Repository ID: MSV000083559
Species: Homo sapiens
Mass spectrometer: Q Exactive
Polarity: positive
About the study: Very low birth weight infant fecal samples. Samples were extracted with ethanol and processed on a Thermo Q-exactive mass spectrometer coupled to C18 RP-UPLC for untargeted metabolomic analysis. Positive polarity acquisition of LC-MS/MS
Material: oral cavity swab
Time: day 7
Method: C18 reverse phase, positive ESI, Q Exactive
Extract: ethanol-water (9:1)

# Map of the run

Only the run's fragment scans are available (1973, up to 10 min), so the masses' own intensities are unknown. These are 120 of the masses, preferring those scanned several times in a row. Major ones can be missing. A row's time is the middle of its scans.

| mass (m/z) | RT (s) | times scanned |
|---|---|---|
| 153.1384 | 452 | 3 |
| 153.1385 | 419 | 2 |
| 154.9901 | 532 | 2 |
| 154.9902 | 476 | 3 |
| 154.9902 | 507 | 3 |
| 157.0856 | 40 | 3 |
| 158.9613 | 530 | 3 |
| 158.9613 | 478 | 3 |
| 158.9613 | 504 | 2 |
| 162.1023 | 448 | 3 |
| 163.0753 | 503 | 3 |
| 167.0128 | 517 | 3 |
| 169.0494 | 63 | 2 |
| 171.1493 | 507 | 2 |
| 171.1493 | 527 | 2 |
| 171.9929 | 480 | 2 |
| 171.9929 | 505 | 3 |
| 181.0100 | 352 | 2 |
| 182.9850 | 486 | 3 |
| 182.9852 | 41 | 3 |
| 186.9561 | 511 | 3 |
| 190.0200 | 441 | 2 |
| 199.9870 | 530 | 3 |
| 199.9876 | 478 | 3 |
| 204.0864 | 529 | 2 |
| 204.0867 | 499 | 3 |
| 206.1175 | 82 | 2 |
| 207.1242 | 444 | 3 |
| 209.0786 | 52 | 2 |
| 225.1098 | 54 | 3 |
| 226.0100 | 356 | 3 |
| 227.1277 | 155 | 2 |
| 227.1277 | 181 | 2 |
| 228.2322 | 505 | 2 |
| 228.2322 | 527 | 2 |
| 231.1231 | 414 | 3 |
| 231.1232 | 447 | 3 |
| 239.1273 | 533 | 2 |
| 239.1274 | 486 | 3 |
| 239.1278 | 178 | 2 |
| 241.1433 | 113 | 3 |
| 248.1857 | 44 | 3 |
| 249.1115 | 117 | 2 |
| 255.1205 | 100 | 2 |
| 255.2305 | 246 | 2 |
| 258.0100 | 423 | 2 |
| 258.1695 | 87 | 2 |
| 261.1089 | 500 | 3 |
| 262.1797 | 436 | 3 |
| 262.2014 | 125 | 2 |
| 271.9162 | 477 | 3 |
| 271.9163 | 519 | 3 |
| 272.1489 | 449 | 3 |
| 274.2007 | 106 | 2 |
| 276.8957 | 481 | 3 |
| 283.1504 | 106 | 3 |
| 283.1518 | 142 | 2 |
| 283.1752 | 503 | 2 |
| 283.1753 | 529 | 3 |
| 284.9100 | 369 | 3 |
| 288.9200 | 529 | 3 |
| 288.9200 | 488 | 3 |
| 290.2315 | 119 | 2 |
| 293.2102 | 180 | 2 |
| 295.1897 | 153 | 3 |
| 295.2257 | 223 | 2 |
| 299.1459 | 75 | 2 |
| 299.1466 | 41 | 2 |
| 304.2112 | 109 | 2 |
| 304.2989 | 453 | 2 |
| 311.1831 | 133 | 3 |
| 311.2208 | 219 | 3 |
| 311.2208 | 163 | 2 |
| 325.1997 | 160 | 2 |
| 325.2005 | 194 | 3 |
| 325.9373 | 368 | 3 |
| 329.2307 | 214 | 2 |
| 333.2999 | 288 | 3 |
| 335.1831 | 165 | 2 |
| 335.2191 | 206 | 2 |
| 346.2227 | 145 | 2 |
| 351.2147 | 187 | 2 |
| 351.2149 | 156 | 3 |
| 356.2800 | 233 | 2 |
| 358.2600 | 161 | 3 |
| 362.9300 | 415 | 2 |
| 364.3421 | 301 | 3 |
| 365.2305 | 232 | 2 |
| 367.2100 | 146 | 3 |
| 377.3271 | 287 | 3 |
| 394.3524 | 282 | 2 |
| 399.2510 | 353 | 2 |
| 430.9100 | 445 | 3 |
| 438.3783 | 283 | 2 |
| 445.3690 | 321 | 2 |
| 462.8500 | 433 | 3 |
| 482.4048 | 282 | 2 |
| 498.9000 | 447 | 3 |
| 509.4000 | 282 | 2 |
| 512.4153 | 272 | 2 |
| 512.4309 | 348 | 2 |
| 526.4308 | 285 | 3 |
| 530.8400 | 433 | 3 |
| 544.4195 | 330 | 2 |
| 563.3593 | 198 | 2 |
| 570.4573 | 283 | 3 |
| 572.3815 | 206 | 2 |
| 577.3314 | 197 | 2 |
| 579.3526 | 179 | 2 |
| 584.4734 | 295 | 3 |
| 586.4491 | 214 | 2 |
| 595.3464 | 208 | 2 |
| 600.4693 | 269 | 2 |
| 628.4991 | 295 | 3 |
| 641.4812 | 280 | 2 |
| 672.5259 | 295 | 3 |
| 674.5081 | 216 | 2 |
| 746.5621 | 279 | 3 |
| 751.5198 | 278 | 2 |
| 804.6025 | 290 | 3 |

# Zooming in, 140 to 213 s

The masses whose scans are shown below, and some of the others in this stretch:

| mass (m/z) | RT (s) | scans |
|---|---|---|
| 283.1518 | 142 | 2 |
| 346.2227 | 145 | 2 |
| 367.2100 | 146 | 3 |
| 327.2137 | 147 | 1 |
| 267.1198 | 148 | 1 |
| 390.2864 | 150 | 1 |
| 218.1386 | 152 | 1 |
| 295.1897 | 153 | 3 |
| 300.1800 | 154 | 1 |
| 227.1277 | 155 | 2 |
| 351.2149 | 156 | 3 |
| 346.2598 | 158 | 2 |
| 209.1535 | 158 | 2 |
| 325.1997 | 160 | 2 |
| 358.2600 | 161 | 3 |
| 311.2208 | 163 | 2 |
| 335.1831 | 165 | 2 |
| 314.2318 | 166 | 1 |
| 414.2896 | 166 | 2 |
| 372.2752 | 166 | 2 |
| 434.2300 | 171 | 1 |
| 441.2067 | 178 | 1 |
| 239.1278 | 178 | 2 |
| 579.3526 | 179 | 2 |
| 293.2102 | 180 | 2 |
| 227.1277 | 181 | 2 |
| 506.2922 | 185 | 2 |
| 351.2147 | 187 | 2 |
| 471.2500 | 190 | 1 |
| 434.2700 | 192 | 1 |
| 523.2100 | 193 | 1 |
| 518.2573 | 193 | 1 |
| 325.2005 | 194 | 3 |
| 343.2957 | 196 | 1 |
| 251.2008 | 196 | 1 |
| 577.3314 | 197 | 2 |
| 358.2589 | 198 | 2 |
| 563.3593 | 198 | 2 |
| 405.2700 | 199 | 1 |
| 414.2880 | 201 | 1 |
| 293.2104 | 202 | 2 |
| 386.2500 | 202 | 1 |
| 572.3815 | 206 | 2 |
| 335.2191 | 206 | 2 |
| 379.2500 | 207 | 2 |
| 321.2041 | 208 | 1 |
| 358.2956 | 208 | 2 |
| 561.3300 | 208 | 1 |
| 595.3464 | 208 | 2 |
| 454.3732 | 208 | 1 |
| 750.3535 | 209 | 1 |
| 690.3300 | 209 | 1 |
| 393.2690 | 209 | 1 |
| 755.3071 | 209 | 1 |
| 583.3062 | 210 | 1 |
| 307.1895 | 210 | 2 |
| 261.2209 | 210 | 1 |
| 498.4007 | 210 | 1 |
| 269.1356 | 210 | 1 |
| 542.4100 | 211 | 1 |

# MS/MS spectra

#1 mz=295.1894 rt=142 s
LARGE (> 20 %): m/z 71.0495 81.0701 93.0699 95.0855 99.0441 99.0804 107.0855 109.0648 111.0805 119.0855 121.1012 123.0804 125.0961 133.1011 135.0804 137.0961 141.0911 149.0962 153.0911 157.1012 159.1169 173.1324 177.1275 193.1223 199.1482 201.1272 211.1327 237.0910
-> C17H27O4+; most likely C17H26O4 as [M+H]+. No structure assigned.
Fragment ions:
  71.0495: C4H7O+
  81.0701: C6H9+
  93.0699: C7H9+
  95.0855: C7H11+
  99.0441: C5H7O2+
  99.0804: C6H11O+
  107.0855: C8H11+
  109.0648: C7H9O+
  111.0805: C7H11O+
  119.0855: C9H11+
  121.1012: C9H13+
  123.0804: C8H11O+
  125.0961: C8H13O+
  133.1011: C10H13+
  135.0804: C9H11O+
  137.0961: C9H13O+
  141.0911: C8H13O2+
  149.0962: C10H13O+
  153.0911: C9H13O2+
  157.1012: C12H13+
  159.1169: C12H15+
  173.1324: C13H17+
  177.1275: C12H17O+
  193.1223: C12H17O2+
  199.1482: C15H19+
  201.1272: C14H17O+
  211.1327: C12H19O3+ loss of C5H8O

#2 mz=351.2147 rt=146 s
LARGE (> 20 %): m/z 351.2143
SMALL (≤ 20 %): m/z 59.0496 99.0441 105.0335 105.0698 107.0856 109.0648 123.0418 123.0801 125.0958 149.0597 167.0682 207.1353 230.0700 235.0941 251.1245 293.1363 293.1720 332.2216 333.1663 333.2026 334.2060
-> C18H32NaO5+; most likely C18H32O5 as [M+Na]+. No structure assigned.
Fragment ions:
  59.0496: C3H7O+
  99.0441: C5H7O2+
  105.0335: C7H5O+
  105.0698: C8H9+
  107.0856: C8H11+
  109.0648: C7H9O+
  123.0418: C5H8NaO2+
  123.0801: C8H11O+
  125.0958: C8H13O+
  149.0597: C9H9O2+
  167.0682: C7H12NaO3+
  207.1353: C11H20NaO2+
  235.0941: C11H16NaO4+
  251.1245: C12H20NaO4+
  293.1363: C14H22NaO5+ loss of C4H10
  293.1720: C15H26NaO4+ loss of C3H6O
  333.2026: C18H30NaO4+ loss of H2O
  351.2143: precursor

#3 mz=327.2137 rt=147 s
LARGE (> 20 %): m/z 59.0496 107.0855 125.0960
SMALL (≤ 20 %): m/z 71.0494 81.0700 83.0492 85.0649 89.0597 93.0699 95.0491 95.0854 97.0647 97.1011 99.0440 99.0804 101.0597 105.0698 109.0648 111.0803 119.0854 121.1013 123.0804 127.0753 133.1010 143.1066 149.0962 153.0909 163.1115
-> C18H31O5+; most likely C18H30O5 as [M+H]+. No structure assigned.
Fragment ions:
  59.0496: C3H7O+
  71.0494: C4H7O+
  81.0700: C6H9+
  83.0492: C5H7O+
  85.0649: C5H9O+
  93.0699: C7H9+
  95.0491: C6H7O+
  95.0854: C7H11+
  97.0647: C6H9O+
  97.1011: C7H13+
  99.0440: C5H7O2+
  99.0804: C6H11O+
  101.0597: C5H9O2+
  105.0698: C8H9+
  107.0855: C8H11+
  109.0648: C7H9O+
  111.0803: C7H11O+
  119.0854: C9H11+
  121.1013: C9H13+
  123.0804: C8H11O+
  125.0960: C8H13O+
  127.0753: C7H11O2+
  133.1010: C10H13+
  143.1066: C8H15O2+
  149.0962: C10H13O+
  153.0909: C9H13O2+
  163.1115: C11H15O+

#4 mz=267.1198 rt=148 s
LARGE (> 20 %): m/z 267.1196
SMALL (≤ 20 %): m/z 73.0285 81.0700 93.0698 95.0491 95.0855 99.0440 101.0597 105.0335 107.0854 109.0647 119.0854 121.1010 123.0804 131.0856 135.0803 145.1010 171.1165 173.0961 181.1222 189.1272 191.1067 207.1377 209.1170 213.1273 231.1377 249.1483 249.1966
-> Tentative composition C12H20NaO5+.
Fragment ions:
  73.0285: C3H5O2+
  81.0700: C6H9+
  93.0698: C7H9+
  95.0491: C6H7O+
  95.0855: C7H11+
  99.0440: C5H7O2+
  101.0597: C5H9O2+
  105.0335: C7H5O+
  107.0854: C8H11+
  109.0647: C7H9O+
  119.0854: C9H11+
  121.1010: C9H13+
  123.0804: C8H11O+
  131.0856: C10H11+
  135.0803: C9H11O+
  145.1010: C11H13+
  173.0961: C12H13O+
  181.1222: C11H17O2+ loss of CH3NaO3
  191.1067: C12H15O2+
  209.1170: C12H17O3+
  267.1196: precursor

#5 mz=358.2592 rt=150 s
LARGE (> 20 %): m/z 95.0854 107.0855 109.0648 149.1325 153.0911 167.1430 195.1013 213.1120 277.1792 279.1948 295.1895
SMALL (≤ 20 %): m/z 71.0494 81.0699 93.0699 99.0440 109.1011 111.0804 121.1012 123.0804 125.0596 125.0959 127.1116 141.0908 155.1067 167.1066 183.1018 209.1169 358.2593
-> C19H36NO5+; most likely C19H32O5 as [M+NH4]+. No structure assigned.
Fragment ions:
  71.0494: C4H7O+
  81.0699: C6H9+
  93.0699: C7H9+
  95.0854: C7H11+
  99.0440: C5H7O2+
  107.0855: C8H11+
  109.0648: C7H9O+
  109.1011: C8H13+
  111.0804: C7H11O+
  121.1012: C9H13+
  123.0804: C8H11O+
  125.0596: C7H9O2+
  125.0959: C8H13O+
  127.1116: C8H15O+
  141.0908: C8H13O2+
  149.1325: C11H17+
  153.0911: C9H13O2+
  155.1067: C9H15O2+
  167.1066: C10H15O2+
  167.1430: C11H19O+
  183.1018: C10H15O3+
  195.1013: C11H15O3+
  213.1120: C11H17O4+
  277.1792: C17H25O3+
  279.1948: C17H27O3+
  295.1895: C17H27O4+
  358.2593: precursor

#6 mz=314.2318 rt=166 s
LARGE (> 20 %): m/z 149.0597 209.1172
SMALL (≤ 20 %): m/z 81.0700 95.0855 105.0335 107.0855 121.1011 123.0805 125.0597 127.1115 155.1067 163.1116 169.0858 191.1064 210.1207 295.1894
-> C17H32NO4+; most likely C17H28O4 as [M+NH4]+. No structure assigned.
Fragment ions:
  81.0700: C6H9+
  95.0855: C7H11+
  105.0335: C7H5O+
  107.0855: C8H11+
  121.1011: C9H13+
  123.0805: C8H11O+
  125.0597: C7H9O2+
  127.1115: C8H15O+
  149.0597: C9H9O2+
  155.1067: C9H15O2+
  163.1116: C11H15O+
  169.0858: C9H13O3+

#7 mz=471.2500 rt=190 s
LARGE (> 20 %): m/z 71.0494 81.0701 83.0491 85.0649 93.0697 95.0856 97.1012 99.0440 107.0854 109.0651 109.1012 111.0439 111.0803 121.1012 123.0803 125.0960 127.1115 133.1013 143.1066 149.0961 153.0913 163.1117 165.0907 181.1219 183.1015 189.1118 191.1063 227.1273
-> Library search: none. Formula candidates: C24H40O7P+ 0.30. By mass alone: 133.1013 C10H13+, 121.1012 C9H13+, 109.1012 C8H13+, 107.0854 C8H11+, 97.1012 C7H13+, 95.0856 C7H11+, 93.0697 C7H9+, 81.0701 C6H9+.

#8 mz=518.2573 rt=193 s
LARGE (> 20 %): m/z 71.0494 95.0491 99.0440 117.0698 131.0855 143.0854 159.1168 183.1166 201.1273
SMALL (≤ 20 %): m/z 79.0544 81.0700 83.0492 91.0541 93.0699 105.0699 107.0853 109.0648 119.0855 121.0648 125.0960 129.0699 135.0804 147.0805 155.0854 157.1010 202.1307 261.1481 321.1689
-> C24H40NO11+; most likely C24H36O11 as [M+NH4]+. No structure assigned. This scan alone may not settle the call.
Fragment ions:
  71.0494: C4H7O+
  79.0544: C6H7+
  81.0700: C6H9+
  83.0492: C5H7O+
  91.0541: C7H7+
  93.0699: C7H9+
  95.0491: C6H7O+
  99.0440: C5H7O2+
  105.0699: C8H9+
  107.0853: C8H11+
  109.0648: C7H9O+
  117.0698: C9H9+
  119.0855: C9H11+
  121.0648: C8H9O+
  125.0960: C8H13O+
  129.0699: C10H9+
  131.0855: C10H11+
  135.0804: C9H11O+
  143.0854: C11H11+
  147.0805: C10H11O+
  155.0854: C12H11+
  157.1010: C12H13+
  159.1168: C12H15+
  183.1166: C14H15+
  201.1273: C14H17O+
  261.1481: C16H21O3+
  321.1689: C18H25O5+

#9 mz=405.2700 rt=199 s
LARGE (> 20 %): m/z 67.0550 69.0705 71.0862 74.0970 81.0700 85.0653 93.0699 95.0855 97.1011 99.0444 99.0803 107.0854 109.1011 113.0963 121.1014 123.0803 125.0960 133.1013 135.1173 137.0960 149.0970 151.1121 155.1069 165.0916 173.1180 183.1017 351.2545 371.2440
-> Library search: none. Formula candidates: C18H37N4O6+ 0.13. By mass alone: 151.1121 C10H15O+, 149.0970 C10H13O+, 135.1173 C10H15+, 133.1013 C10H13+, 121.1014 C9H13+, 109.1011 C8H13+, 107.0854 C8H11+, 99.0444 C5H7O2+, 97.1011 C7H13+, 95.0855 C7H11+, 93.0699 C7H9+, 85.0653 C5H9O+, 81.0700 C6H9+, 74.0970 C4H12N+, 71.0862 C5H11+, 69.0705 C5H9+, 67.0550 C5H7+.

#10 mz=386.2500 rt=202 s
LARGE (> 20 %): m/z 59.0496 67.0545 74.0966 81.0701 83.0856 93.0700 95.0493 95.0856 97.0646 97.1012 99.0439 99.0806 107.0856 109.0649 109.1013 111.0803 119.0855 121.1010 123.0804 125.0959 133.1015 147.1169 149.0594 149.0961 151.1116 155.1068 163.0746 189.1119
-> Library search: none. No confident formula. By mass alone: 147.1169 C11H15+, 133.1015 C10H13+, 121.1010 C9H13+, 119.0855 C9H11+, 109.1013 C8H13+, 107.0856 C8H11+, 97.1012 C7H13+, 95.0856 C7H11+, 93.0700 C7H9+, 83.0856 C6H11+, 81.0701 C6H9+, 74.0966 C4H12N+, 67.0545 C5H7+, 59.0496 C3H7O+.

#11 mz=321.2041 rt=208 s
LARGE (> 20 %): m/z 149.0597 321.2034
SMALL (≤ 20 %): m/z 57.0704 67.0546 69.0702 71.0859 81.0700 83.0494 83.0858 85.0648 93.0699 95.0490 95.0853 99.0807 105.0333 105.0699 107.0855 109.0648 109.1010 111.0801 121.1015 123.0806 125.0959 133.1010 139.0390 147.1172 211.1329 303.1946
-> C19H29O4+; most likely C19H28O4 as [M+H]+. No structure assigned. This scan alone may not settle the call.
Fragment ions:
  57.0704: C4H9+
  67.0546: C5H7+
  69.0702: C5H9+
  71.0859: C5H11+
  81.0700: C6H9+
  83.0494: C5H7O+
  83.0858: C6H11+
  85.0648: C5H9O+
  93.0699: C7H9+
  95.0490: C6H7O+
  95.0853: C7H11+
  99.0807: C6H11O+
  105.0333: C7H5O+
  105.0699: C8H9+
  107.0855: C8H11+
  109.0648: C7H9O+
  109.1010: C8H13+
  111.0801: C7H11O+
  121.1015: C9H13+
  123.0806: C8H11O+
  125.0959: C8H13O+
  133.1010: C10H13+
  139.0390: C7H7O3+
  147.1172: C11H15+
  149.0597: C9H9O2+
  211.1329: C12H19O3+
  303.1946: C19H27O3+ loss of H2O
  321.2034: precursor

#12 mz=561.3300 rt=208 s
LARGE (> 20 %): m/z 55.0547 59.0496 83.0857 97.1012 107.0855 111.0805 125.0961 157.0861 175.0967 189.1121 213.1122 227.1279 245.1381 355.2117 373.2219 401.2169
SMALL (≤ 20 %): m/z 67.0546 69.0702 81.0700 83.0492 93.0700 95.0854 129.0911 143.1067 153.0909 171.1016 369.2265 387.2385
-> Tentative composition C28H49O11+.
Fragment ions:
  55.0547: C4H7+
  59.0496: C3H7O+
  67.0546: C5H7+
  69.0702: C5H9+
  81.0700: C6H9+
  83.0492: C5H7O+
  83.0857: C6H11+
  93.0700: C7H9+
  95.0854: C7H11+
  97.1012: C7H13+
  107.0855: C8H11+
  111.0805: C7H11O+
  125.0961: C8H13O+
  129.0911: C7H13O2+
  143.1067: C8H15O2+
  153.0909: C9H13O2+
  157.0861: C8H13O3+
  171.1016: C9H15O3+
  175.0967: C8H15O4+
  189.1121: C9H17O4+
  213.1122: C11H17O4+
  227.1279: C12H19O4+
  245.1381: C12H21O5+
  355.2117: C19H31O6+
  369.2265: C20H33O6+
  373.2219: C19H33O7+
  387.2385: C20H35O7+
  401.2169: C20H33O8+

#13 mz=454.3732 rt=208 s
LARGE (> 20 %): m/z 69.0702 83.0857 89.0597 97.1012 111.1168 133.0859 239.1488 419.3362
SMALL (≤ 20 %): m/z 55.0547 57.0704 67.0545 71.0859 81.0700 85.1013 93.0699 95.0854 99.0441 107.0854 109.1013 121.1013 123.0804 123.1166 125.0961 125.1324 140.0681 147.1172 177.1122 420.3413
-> C23H52NO7+; most likely C23H48O7 as [M+NH4]+. No structure assigned.
Fragment ions:
  55.0547: C4H7+
  57.0704: C4H9+
  67.0545: C5H7+
  69.0702: C5H9+
  71.0859: C5H11+
  81.0700: C6H9+
  83.0857: C6H11+
  85.1013: C6H13+
  89.0597: C4H9O2+
  93.0699: C7H9+
  95.0854: C7H11+
  97.1012: C7H13+
  99.0441: C5H7O2+
  107.0854: C8H11+
  109.1013: C8H13+
  111.1168: C8H15+
  121.1013: C9H13+
  123.0804: C8H11O+
  123.1166: C9H15+
  125.0961: C8H13O+
  125.1324: C9H17+
  133.0859: C6H13O3+
  147.1172: C11H15+
  177.1122: C8H17O4+
  239.1488: C10H23O6+
  419.3362: C23H47O6+ loss of H2O + NH3

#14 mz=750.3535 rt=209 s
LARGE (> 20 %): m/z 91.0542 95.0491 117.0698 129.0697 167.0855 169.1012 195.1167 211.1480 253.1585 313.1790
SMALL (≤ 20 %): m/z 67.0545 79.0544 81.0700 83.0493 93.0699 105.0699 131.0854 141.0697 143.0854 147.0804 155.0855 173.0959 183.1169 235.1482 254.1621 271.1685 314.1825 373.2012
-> C34H56NO17+; most likely C34H52O17 as [M+NH4]+. No structure assigned.
Fragment ions:
  67.0545: C5H7+
  79.0544: C6H7+
  81.0700: C6H9+
  83.0493: C5H7O+
  91.0542: C7H7+
  93.0699: C7H9+
  95.0491: C6H7O+
  105.0699: C8H9+
  117.0698: C9H9+
  129.0697: C10H9+
  131.0854: C10H11+
  141.0697: C11H9+
  143.0854: C11H11+
  147.0804: C10H11O+
  155.0855: C12H11+
  167.0855: C13H11+
  169.1012: C13H13+
  173.0959: C12H13O+
  183.1169: C14H15+
  195.1167: C15H15+
  211.1480: C16H19+
  235.1482: C18H19+
  253.1585: C18H21O+
  271.1685: C18H23O2+
  313.1790: C20H25O3+
  373.2012: C22H29O5+

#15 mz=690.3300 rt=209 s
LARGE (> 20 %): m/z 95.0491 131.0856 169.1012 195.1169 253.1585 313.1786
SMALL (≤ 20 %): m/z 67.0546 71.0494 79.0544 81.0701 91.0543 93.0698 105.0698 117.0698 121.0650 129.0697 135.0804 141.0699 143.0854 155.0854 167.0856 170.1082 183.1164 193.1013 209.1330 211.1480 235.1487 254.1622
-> C32H52NO15+; most likely C32H48O15 as [M+NH4]+. No structure assigned.
Fragment ions:
  67.0546: C5H7+
  71.0494: C4H7O+
  79.0544: C6H7+
  81.0701: C6H9+
  91.0543: C7H7+
  93.0698: C7H9+
  95.0491: C6H7O+
  105.0698: C8H9+
  117.0698: C9H9+
  121.0650: C8H9O+
  129.0697: C10H9+
  131.0856: C10H11+
  135.0804: C9H11O+
  141.0699: C11H9+
  143.0854: C11H11+
  155.0854: C12H11+
  167.0856: C13H11+
  169.1012: C13H13+
  183.1164: C14H15+
  193.1013: C15H13+
  195.1169: C15H15+
  209.1330: C16H17+
  211.1480: C16H19+
  235.1487: C18H19+
  253.1585: C18H21O+
  313.1786: C20H25O3+

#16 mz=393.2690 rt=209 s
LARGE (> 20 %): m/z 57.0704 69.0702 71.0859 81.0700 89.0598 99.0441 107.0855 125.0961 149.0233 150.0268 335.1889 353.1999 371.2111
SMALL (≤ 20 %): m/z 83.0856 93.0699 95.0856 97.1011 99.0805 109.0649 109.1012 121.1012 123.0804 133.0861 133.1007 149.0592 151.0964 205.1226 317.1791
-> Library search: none. No confident formula. By mass alone: 133.1007 C10H13+, 121.1012 C9H13+, 109.1012 C8H13+, 107.0855 C8H11+, 97.1011 C7H13+, 95.0856 C7H11+, 93.0699 C7H9+, 89.0598 C4H9O2+, 83.0856 C6H11+, 81.0700 C6H9+, 71.0859 C5H11+, 69.0702 C5H9+, 57.0704 C4H9+. Possible markers: 89.0598 (polyethylene glycol unit).

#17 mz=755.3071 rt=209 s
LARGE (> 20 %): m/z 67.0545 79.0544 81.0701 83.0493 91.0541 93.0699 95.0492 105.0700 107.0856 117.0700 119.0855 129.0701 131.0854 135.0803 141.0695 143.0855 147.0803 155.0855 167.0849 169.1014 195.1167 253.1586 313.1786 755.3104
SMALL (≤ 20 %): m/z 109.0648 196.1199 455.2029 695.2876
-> Elutes with scan 14, and together they fit one molecule, C34H52O17, as [M+NH4]+ there and [M+Na]+ here. So this ion is probably C34H52NaO17+.
Fragment ions:
  67.0545: C5H7+
  79.0544: C6H7+
  81.0701: C6H9+
  83.0493: C5H7O+
  91.0541: C7H7+
  93.0699: C7H9+
  95.0492: C6H7O+
  105.0700: C8H9+
  107.0856: C8H11+
  109.0648: C7H9O+
  117.0700: C9H9+
  119.0855: C9H11+
  129.0701: C10H9+
  131.0854: C10H11+
  135.0803: C9H11O+
  141.0695: C11H9+
  143.0855: C11H11+
  147.0803: C10H11O+
  155.0855: C12H11+
  167.0849: C13H11+
  169.1014: C13H13+
  195.1167: C15H15+
  253.1586: C18H21O+
  455.2029: C24H32NaO7+
  695.2876: C32H48NaO15+ loss of C2H4O2
  755.3104: precursor

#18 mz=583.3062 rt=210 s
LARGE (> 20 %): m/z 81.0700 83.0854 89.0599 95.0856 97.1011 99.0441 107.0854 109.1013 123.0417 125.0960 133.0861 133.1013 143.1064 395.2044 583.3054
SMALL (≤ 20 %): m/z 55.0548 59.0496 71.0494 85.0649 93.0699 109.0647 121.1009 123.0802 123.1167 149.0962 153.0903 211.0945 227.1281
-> Tentative composition C28H48NaO11+.
Fragment ions:
  55.0548: C4H7+
  59.0496: C3H7O+
  71.0494: C4H7O+
  81.0700: C6H9+
  83.0854: C6H11+
  85.0649: C5H9O+
  89.0599: C4H9O2+
  93.0699: C7H9+
  95.0856: C7H11+
  97.1011: C7H13+
  99.0441: C5H7O2+
  107.0854: C8H11+
  109.0647: C7H9O+
  109.1013: C8H13+
  121.1009: C9H13+
  123.0417: C5H8NaO2+
  123.0802: C8H11O+
  123.1167: C9H15+
  125.0960: C8H13O+
  133.0861: C6H13O3+
  133.1013: C10H13+
  143.1064: C8H15O2+
  149.0962: C10H13O+
  153.0903: C9H13O2+
  211.0945: C9H16NaO4+
  227.1281: C12H19O4+
  583.3054: precursor

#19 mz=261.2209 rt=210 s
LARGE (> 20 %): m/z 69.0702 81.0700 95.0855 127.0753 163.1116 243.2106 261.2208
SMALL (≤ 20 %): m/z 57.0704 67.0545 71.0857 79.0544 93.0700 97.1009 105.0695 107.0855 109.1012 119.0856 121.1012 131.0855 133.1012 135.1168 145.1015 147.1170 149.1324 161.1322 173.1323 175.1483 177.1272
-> The ion is C18H29O+.
Fragment ions:
  57.0704: C4H9+
  67.0545: C5H7+
  69.0702: C5H9+
  71.0857: C5H11+
  79.0544: C6H7+
  81.0700: C6H9+
  93.0700: C7H9+
  95.0855: C7H11+
  97.1009: C7H13+
  105.0695: C8H9+
  107.0855: C8H11+
  109.1012: C8H13+
  119.0856: C9H11+
  121.1012: C9H13+
  131.0855: C10H11+
  133.1012: C10H13+
  135.1168: C10H15+
  145.1015: C11H13+
  147.1170: C11H15+
  149.1324: C11H17+
  161.1322: C12H17+
  163.1116: C11H15O+ loss of C7H14
  173.1323: C13H17+ loss of C5H12O
  175.1483: C13H19+ loss of C5H10O
  177.1272: C12H17O+ loss of C6H12
  243.2106: C18H27+ loss of H2O
  261.2208: precursor

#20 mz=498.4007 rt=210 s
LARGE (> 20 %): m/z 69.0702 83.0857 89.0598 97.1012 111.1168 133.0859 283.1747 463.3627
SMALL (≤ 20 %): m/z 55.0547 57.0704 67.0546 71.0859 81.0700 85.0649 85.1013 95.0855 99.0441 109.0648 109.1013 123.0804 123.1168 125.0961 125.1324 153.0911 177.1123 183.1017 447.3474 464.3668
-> C25H56NO8+; most likely C25H52O8 as [M+NH4]+. No structure assigned.
Structure candidates for C25H52O8 [M+NH4]+, most likely first:
  CCCCCCCCCCCC(O)COCCOCCOCCOCCOCCOCCO (in silico): 0.10
  CCCCCCCCCCCOCCOCCOCCOCCOCCOCCOCCO: 0.04
  none of these: 0.86
Fragment ions:
  55.0547: C4H7+
  57.0704: C4H9+
  67.0546: C5H7+
  69.0702: C5H9+
  71.0859: C5H11+
  81.0700: C6H9+
  83.0857: C6H11+
  85.0649: C5H9O+
  85.1013: C6H13+
  89.0598: C4H9O2+
  95.0855: C7H11+
  97.1012: C7H13+
  99.0441: C5H7O2+
  109.0648: C7H9O+
  109.1013: C8H13+
  111.1168: C8H15+
  123.0804: C8H11O+
  123.1168: C9H15+
  125.0961: C8H13O+
  125.1324: C9H17+
  133.0859: C6H13O3+
  153.0911: C9H13O2+
  177.1123: C8H17O4+
  183.1017: C10H15O3+
  283.1747: C12H27O7+
  463.3627: C25H51O7+ loss of H2O + NH3

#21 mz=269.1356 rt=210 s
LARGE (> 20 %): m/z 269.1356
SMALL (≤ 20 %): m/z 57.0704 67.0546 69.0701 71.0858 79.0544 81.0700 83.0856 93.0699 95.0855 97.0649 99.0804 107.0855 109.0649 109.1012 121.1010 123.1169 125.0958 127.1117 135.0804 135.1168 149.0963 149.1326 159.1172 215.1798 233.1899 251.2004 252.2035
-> Tentative composition C12H22NaO5+.
Fragment ions:
  57.0704: C4H9+
  67.0546: C5H7+
  69.0701: C5H9+
  71.0858: C5H11+
  79.0544: C6H7+
  81.0700: C6H9+
  83.0856: C6H11+
  93.0699: C7H9+
  95.0855: C7H11+
  97.0649: C6H9O+
  99.0804: C6H11O+
  107.0855: C8H11+
  109.0649: C7H9O+
  109.1012: C8H13+
  121.1010: C9H13+
  123.1169: C9H15+
  125.0958: C8H13O+
  127.1117: C8H15O+
  135.0804: C9H11O+
  135.1168: C10H15+
  149.0963: C10H13O+
  149.1326: C11H17+
  269.1356: precursor

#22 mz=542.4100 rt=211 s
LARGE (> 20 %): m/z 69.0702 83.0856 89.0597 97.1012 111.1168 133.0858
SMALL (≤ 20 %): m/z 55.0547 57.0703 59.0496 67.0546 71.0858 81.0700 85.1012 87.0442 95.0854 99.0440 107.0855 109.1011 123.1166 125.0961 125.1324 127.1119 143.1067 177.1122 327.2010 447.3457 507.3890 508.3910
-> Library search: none. No confident formula. By mass alone: 125.1324 C9H17+, 123.1166 C9H15+, 111.1168 C8H15+, 109.1011 C8H13+, 107.0855 C8H11+, 97.1012 C7H13+, 95.0854 C7H11+, 89.0597 C4H9O2+, 87.0442 C4H7O2+, 85.1012 C6H13+, 83.0856 C6H11+, 81.0700 C6H9+, 71.0858 C5H11+, 69.0702 C5H9+, 67.0546 C5H7+, 59.0496 C3H7O+, 57.0703 C4H9+, 55.0547 C4H7+. Possible markers: 89.0597 (polyethylene glycol unit).

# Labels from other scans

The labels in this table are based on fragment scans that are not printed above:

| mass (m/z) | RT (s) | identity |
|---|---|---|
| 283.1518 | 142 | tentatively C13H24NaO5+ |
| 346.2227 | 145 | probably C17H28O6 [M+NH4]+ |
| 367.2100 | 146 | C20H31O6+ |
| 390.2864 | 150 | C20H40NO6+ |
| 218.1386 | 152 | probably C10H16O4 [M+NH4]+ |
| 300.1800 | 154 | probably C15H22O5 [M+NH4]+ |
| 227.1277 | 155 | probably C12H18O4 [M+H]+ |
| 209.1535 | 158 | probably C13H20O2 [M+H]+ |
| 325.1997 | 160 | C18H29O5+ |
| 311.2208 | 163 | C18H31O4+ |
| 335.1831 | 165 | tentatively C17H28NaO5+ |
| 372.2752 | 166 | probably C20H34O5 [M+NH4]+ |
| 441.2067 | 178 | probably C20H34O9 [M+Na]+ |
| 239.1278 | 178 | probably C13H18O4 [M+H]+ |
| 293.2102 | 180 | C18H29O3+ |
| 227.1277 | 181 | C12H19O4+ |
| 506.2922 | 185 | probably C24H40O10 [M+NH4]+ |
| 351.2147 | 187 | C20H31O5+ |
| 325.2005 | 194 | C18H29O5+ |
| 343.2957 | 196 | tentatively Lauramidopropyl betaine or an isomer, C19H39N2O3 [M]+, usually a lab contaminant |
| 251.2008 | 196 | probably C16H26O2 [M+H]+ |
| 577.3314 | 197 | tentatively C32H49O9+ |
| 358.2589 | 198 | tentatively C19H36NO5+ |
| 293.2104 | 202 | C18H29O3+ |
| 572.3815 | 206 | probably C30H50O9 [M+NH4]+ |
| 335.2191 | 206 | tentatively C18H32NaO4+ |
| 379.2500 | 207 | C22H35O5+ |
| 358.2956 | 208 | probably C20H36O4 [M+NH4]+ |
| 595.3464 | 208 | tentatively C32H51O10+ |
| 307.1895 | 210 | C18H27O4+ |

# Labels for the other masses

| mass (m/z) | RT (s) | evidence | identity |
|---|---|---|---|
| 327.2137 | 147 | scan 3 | probably C18H30O5 [M+H]+ |
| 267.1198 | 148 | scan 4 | tentatively C12H20NaO5+ |
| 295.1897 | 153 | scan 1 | probably C17H26O4 [M+H]+ |
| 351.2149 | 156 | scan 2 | probably C18H32O5 [M+Na]+ |
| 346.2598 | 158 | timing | probably [M+NH4]+ of the molecule that gives 351.2149 (C18H32O5) |
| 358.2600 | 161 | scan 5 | probably C19H32O5 [M+NH4]+ |
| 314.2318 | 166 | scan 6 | probably C17H28O4 [M+NH4]+ |
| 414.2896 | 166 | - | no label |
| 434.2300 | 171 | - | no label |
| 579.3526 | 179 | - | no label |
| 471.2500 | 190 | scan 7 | no label |
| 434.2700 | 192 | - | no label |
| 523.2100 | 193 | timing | probably [M+Na]+ of the molecule that gives 518.2573 (C24H36O11) |
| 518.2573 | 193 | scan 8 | probably C24H36O11 [M+NH4]+ |
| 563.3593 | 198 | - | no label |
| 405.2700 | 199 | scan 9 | no label |
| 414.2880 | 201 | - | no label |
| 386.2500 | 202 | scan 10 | no label |
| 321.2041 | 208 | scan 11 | probably C19H28O4 [M+H]+ |
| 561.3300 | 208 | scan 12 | tentatively C28H49O11+ |
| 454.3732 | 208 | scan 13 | probably C23H48O7 [M+NH4]+ |
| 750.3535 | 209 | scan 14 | probably C34H52O17 [M+NH4]+ |
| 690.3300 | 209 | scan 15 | probably C32H48O15 [M+NH4]+ |
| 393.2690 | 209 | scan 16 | no label |
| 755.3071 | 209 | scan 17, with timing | probably [M+Na]+ of the molecule that gives 750.3535 (C34H52O17) |
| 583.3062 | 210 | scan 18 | tentatively C28H48NaO11+ |
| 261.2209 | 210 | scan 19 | C18H29O+ |
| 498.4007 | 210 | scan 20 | probably C25H52O8 [M+NH4]+ |
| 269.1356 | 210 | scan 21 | tentatively C12H22NaO5+ |
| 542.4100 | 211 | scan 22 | no label |

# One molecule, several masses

- At 156 s, 2 masses probably come from one molecule, C18H32O5: 351.2149 [M+Na]+ and 346.2598 [M+NH4]+.
- At 193 s, 2 masses probably come from one molecule, C24H36O11: 518.2573 [M+NH4]+ and 523.2100 [M+Na]+.
- At 209 s, 2 masses probably come from one molecule, C34H52O17: 750.3535 [M+NH4]+ and 755.3071 [M+Na]+.